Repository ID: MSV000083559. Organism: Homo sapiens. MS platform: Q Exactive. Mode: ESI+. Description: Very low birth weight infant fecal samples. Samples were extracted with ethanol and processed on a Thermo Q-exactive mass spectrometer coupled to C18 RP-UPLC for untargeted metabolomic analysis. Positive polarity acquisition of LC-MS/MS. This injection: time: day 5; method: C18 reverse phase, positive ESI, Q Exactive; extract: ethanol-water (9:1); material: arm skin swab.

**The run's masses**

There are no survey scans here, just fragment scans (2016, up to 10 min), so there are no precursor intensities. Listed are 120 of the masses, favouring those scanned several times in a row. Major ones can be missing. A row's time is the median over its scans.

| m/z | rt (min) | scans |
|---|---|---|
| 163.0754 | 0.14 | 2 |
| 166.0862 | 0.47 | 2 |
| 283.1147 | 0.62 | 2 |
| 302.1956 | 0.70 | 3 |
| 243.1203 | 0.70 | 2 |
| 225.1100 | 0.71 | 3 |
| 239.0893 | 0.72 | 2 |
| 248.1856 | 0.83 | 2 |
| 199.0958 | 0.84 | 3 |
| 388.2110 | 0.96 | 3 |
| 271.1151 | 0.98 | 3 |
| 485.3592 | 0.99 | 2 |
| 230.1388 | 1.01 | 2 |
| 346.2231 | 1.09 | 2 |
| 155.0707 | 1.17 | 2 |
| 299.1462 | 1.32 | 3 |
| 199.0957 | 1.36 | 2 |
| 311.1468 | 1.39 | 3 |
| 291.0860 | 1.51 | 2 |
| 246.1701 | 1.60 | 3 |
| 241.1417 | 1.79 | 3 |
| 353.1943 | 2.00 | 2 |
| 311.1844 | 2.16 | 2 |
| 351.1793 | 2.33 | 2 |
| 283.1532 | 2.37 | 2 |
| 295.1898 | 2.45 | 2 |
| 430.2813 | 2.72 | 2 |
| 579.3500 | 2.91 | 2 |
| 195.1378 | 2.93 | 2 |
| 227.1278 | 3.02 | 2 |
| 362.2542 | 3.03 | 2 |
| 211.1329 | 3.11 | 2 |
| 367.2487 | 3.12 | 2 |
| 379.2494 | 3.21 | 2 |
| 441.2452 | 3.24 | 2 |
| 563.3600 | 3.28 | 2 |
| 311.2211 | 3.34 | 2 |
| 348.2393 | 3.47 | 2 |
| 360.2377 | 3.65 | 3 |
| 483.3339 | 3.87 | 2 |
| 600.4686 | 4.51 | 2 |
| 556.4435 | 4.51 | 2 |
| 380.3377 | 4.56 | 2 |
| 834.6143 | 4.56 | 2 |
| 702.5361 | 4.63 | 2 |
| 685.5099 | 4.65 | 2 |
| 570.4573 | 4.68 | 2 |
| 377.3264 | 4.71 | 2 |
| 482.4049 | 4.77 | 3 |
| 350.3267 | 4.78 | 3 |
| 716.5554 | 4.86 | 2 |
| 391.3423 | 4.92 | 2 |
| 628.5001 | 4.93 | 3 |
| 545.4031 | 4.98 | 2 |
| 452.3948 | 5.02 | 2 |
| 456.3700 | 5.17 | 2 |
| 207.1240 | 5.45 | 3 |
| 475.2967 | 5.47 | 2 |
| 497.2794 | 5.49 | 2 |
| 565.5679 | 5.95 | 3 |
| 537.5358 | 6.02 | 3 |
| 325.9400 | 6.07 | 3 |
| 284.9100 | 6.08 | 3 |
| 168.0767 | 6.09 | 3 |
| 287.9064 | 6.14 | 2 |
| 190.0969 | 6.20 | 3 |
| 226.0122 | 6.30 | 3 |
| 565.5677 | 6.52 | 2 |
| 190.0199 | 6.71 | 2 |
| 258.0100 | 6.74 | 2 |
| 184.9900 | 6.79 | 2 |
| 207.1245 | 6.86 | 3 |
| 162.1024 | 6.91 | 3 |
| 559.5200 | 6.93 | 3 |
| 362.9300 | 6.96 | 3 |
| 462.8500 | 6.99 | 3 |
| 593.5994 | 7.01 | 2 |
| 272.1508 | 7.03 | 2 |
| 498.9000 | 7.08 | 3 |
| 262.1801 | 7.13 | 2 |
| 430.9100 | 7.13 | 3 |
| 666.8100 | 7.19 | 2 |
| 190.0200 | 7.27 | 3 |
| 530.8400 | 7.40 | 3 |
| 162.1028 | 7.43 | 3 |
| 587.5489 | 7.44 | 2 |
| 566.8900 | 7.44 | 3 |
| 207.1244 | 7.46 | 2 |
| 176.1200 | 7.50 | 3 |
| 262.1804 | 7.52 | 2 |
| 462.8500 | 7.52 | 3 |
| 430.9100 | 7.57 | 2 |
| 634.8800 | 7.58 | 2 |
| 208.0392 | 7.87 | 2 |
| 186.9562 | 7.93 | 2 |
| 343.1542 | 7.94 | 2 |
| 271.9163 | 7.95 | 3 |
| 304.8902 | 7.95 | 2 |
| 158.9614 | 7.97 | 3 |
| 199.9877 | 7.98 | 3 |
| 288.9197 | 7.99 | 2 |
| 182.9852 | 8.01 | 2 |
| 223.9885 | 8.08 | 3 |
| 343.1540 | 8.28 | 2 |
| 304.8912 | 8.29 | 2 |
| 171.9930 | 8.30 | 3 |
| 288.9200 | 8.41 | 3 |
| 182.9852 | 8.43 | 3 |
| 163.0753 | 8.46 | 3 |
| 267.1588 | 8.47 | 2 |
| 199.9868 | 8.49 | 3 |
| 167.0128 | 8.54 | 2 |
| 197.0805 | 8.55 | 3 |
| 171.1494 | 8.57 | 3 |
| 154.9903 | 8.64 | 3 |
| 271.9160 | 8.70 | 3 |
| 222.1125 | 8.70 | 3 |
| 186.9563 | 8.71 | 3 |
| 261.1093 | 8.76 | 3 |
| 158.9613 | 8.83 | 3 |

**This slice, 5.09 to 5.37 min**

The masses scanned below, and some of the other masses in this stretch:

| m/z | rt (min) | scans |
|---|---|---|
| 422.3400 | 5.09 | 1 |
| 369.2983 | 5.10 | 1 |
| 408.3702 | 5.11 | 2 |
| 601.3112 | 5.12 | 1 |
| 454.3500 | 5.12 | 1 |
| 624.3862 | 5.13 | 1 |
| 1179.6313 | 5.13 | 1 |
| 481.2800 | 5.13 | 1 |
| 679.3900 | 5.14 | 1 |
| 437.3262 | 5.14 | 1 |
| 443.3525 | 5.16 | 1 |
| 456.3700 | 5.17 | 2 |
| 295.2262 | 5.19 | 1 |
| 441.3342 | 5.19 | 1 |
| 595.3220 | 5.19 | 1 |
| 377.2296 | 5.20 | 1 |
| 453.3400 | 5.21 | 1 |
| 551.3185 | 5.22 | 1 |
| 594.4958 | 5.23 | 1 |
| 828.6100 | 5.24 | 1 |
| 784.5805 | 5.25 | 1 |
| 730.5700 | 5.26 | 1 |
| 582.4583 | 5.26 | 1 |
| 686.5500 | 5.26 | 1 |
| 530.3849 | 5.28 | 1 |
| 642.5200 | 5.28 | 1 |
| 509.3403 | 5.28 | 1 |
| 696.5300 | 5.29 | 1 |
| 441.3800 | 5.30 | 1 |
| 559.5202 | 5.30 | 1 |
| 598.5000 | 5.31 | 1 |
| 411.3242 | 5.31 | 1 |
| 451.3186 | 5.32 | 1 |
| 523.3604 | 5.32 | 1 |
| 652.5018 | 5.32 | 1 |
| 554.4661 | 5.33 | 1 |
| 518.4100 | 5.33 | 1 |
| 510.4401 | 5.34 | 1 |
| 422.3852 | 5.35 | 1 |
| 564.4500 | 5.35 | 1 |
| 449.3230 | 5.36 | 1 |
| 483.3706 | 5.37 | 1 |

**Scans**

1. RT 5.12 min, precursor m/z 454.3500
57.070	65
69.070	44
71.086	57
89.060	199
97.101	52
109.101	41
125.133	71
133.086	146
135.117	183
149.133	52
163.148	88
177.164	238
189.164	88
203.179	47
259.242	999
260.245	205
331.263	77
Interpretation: Ion C26H48NO5+, likely [M+NH4]+ of C26H44O5; structure open. Confidence 0.93. Likely class: Prenol lipids.
Possible structures for C26H44O5 [M+NH4]+ (probability):
CC(C)C1=CC2CCC3C(C)(C(=O)OCCOCCOCCO)CCCC3(C)C2CC1 (in silico), p=12%
other, p=88%

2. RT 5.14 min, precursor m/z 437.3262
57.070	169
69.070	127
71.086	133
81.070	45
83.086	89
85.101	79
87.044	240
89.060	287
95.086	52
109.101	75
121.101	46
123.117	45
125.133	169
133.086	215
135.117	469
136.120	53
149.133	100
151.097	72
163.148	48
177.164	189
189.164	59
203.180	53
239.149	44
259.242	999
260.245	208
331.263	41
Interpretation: Appears at about the same time as scan 1, and the two masses fit one molecule, C26H44O5, as [M+NH4]+ there and [M+H]+ here. That would make the ion C26H45O5+.

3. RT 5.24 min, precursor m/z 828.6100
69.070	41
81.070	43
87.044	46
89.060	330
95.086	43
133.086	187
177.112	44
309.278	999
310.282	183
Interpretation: [M+NH4]+ of C42H82O14; a weak lead is CCCCCCCCC=CCCCCCCCC(=O)OCCOCCOCCOCCOCCOCCOCCOCCOCCOCCOCCOCCO or something close to it. Confidence 0.69.

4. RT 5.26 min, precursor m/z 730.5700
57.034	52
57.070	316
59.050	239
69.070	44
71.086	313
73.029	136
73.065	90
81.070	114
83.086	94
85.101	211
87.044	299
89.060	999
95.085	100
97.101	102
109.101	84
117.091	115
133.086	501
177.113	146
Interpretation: Best ion formula, uncertain: C37H80NO12+. Confidence 0.58.
Possible structures for C37H76O12 [M+NH4]+ (probability):
CCCCCCCCCCCCCCCOCCOCCOCCOCCOCCOCCOCCOCCOCCOCCOCCO, p=50%
other, p=50%

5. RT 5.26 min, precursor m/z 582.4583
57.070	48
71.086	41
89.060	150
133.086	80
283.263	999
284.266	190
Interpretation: Likely CCCCCCCCCCCCCCCC(=O)OCCOCCOCCOCCOCCOCCOCCO or a close isomer (C30H60O9, [M+NH4]+). Confidence 0.71.

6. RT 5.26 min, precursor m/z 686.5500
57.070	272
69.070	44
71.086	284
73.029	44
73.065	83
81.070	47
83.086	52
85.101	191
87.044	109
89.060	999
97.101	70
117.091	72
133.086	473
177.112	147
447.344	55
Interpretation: By mass alone: 89.060 C4H9O2+, 87.044 C4H7O2+, 85.101 C6H13+, 71.086 C5H11+, 57.070 C4H9+. No confident formula. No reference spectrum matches.

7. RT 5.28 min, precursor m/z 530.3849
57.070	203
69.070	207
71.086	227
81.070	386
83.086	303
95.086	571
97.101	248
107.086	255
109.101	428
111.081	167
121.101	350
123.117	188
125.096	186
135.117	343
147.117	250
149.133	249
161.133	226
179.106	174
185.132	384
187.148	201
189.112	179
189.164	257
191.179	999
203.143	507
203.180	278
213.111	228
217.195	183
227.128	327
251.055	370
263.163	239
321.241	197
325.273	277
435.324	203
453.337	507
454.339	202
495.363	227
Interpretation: Ion C32H52NO5+, likely [M+NH4]+ of C32H48O5; structure open. A better scan would help confirm this. Confidence 0.91.

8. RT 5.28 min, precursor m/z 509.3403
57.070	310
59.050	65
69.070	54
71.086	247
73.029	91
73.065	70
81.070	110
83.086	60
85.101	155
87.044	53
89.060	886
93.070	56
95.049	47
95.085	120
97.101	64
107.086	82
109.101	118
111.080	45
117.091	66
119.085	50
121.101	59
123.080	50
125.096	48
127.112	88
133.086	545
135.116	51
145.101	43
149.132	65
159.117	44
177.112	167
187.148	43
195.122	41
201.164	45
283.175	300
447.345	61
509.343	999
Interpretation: Best ion formula, uncertain: C27H50NaO7+.

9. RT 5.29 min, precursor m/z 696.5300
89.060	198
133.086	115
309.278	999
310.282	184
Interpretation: [M+NH4]+ of C36H70O11; a weak lead is CCCCCCCCC=CCCCCCCCC(=O)OCCOCCOCCOCCOCCOCCOCCOCCOCCO or something close to it. Confidence 0.65. Likely class: Fatty Acyls.

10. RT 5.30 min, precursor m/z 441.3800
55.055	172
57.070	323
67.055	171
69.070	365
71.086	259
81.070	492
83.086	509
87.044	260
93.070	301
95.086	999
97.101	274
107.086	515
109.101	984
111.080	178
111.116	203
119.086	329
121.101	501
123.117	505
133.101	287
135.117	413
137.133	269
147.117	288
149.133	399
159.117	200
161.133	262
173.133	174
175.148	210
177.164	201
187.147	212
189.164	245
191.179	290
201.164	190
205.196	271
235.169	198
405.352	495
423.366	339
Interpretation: By mass alone: 123.117 C9H15+, 109.101 C8H13+, 107.086 C8H11+, 95.086 C7H11+, 83.086 C6H11+. Formula candidates: C24H49N4O3+ 0.29. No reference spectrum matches.

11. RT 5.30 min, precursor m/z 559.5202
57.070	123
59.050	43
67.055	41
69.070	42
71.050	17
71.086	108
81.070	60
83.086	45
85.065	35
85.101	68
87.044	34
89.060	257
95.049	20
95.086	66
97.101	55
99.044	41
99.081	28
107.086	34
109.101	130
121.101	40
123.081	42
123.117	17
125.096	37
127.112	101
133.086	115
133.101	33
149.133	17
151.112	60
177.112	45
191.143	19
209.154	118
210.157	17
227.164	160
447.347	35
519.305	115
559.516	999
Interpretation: By mass alone: 109.101 C8H13+, 89.060 C4H9O2+, 85.101 C6H13+, 71.086 C5H11+, 57.070 C4H9+. No confident formula. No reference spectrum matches.

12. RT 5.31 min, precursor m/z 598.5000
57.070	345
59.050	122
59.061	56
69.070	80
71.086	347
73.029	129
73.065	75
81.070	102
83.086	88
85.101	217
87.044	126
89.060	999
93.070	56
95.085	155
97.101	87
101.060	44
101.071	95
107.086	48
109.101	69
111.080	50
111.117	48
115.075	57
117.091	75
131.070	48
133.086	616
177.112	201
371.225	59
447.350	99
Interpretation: By mass alone: 95.085 C7H11+, 89.060 C4H9O2+, 85.101 C6H13+, 71.086 C5H11+, 57.070 C4H9+. No confident formula. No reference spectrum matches.

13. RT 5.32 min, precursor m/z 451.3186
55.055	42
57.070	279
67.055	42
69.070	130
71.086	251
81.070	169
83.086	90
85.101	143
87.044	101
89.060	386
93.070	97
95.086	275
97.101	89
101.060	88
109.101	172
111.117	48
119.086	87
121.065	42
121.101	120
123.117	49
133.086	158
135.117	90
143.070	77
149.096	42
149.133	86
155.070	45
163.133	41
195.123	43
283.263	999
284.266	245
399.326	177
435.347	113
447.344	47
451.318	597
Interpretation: By mass alone: 109.101 C8H13+, 95.086 C7H11+, 89.060 C4H9O2+, 71.086 C5H11+, 57.070 C4H9+. Formula candidates: C25H43N2O5+ 0.24. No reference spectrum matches.

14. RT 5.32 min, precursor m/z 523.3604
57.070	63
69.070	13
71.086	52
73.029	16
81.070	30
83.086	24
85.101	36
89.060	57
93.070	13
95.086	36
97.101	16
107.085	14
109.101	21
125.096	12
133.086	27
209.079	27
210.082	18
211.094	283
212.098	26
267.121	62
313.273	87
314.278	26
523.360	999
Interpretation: Peaks explained: 313.273 C19H37O3+, 211.094 C9H16NaO4+, 57.070 C4H9+. Best ion formula, uncertain: C28H52NaO7+.

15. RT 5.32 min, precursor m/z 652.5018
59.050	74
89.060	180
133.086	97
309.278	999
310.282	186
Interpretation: [M+NH4]+ of C34H66O10; a weak lead is CCCCCCCCC=CCCCCCCCC(=O)OCCOCCOCCOCCOCCOCCOCCOCCO or something close to it. Confidence 0.59.

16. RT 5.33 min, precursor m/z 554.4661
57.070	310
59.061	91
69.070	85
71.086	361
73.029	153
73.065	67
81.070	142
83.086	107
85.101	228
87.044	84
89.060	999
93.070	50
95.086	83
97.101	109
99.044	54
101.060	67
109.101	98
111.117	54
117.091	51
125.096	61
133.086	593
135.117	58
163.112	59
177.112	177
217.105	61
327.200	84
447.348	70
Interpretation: Fragment formulas: 97.101 C7H13+, 85.101 C6H13+, 81.070 C6H9+, 73.029 C3H5O2+, 71.086 C5H11+, 57.070 C4H9+. [M+NH4]+ of C29H60O8; a weak lead is CCCCCCCCCCCCCCCOCCOCCOCCOCCOCCOCCOCCO or something close to it. Confidence 0.61. Likely class: Organooxygen compounds.

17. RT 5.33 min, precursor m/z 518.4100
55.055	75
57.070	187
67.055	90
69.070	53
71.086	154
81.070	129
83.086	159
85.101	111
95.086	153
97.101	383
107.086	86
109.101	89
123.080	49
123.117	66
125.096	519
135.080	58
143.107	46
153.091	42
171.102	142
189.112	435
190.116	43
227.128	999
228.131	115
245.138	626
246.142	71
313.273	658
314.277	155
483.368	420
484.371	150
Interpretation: Peaks explained: 313.273 C19H37O3+, 227.128 C12H19O4+. Best ion formula, uncertain: C28H56NO7+.

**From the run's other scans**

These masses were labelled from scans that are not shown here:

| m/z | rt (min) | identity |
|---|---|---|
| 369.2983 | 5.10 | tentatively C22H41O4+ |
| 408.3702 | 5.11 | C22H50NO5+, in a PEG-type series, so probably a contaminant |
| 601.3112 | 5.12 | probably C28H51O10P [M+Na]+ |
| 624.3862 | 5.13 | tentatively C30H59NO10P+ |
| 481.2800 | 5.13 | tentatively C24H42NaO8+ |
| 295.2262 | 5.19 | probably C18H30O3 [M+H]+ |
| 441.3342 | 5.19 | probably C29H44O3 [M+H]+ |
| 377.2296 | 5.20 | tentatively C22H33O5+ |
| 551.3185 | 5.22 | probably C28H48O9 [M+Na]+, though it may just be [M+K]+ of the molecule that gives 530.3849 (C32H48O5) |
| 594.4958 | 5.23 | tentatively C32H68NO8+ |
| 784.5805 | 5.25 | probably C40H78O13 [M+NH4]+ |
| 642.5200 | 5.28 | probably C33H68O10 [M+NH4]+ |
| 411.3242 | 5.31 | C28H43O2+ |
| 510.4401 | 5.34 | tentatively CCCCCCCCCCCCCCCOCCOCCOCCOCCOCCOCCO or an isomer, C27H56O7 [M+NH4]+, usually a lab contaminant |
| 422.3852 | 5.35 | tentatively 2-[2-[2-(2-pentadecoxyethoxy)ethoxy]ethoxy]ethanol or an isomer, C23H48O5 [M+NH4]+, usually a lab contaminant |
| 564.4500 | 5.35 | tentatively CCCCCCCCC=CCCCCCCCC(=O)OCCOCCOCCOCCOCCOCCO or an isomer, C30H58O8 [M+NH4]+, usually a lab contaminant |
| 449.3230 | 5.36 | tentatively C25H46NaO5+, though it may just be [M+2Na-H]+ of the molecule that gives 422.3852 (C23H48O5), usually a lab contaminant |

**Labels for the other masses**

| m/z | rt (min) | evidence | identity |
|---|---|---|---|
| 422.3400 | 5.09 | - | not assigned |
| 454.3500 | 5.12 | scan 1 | probably C26H44O5 [M+NH4]+ |
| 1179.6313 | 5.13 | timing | probably [2M+Na]+ of the molecule that gives 601.3112 (C28H51O10P) |
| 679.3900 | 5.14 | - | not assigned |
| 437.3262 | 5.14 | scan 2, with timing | probably [M+H]+ of the molecule that gives 454.3500 (C26H44O5) |
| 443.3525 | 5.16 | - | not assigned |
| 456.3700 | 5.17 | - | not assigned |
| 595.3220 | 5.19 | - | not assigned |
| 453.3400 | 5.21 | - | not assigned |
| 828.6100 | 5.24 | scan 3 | tentatively CCCCCCCCC=CCCCCCCCC(=O)OCCOCCOCCOCCOCCOCCOCCOCCOCCOCCOCCOCCO or an isomer, C42H82O14 [M+NH4]+, usually a lab contaminant |
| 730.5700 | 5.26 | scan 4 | tentatively C37H80NO12+ |
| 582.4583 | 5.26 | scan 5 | likely CCCCCCCCCCCCCCCC(=O)OCCOCCOCCOCCOCCOCCOCCO or an isomer, C30H60O9 [M+NH4]+, usually a lab contaminant |
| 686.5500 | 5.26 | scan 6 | not assigned |
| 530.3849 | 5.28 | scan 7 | probably C32H48O5 [M+NH4]+ |
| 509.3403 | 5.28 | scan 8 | tentatively C27H50NaO7+ |
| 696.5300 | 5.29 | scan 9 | tentatively CCCCCCCCC=CCCCCCCCC(=O)OCCOCCOCCOCCOCCOCCOCCOCCOCCO or an isomer, C36H70O11 [M+NH4]+, usually a lab contaminant |
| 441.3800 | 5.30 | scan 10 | not assigned |
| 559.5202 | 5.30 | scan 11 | not assigned |
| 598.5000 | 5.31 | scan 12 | not assigned |
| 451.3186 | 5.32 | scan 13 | not assigned |
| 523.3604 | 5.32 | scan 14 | tentatively C28H52NaO7+ |
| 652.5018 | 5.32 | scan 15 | tentatively CCCCCCCCC=CCCCCCCCC(=O)OCCOCCOCCOCCOCCOCCOCCOCCO or an isomer, C34H66O10 [M+NH4]+, usually a lab contaminant |
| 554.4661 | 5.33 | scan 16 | tentatively CCCCCCCCCCCCCCCOCCOCCOCCOCCOCCOCCOCCO or an isomer, C29H60O8 [M+NH4]+, usually a lab contaminant |
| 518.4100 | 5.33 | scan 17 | tentatively C28H56NO7+ |
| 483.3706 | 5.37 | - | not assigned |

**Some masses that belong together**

- At 5.12 min, 2 masses probably come from one molecule, C28H51O10P: 601.3112 [M+Na]+ and 1179.6313 [2M+Na]+.
- At 5.12 min, 2 masses probably come from one molecule, C26H44O5: 454.3500 [M+NH4]+ and 437.3262 [M+H]+.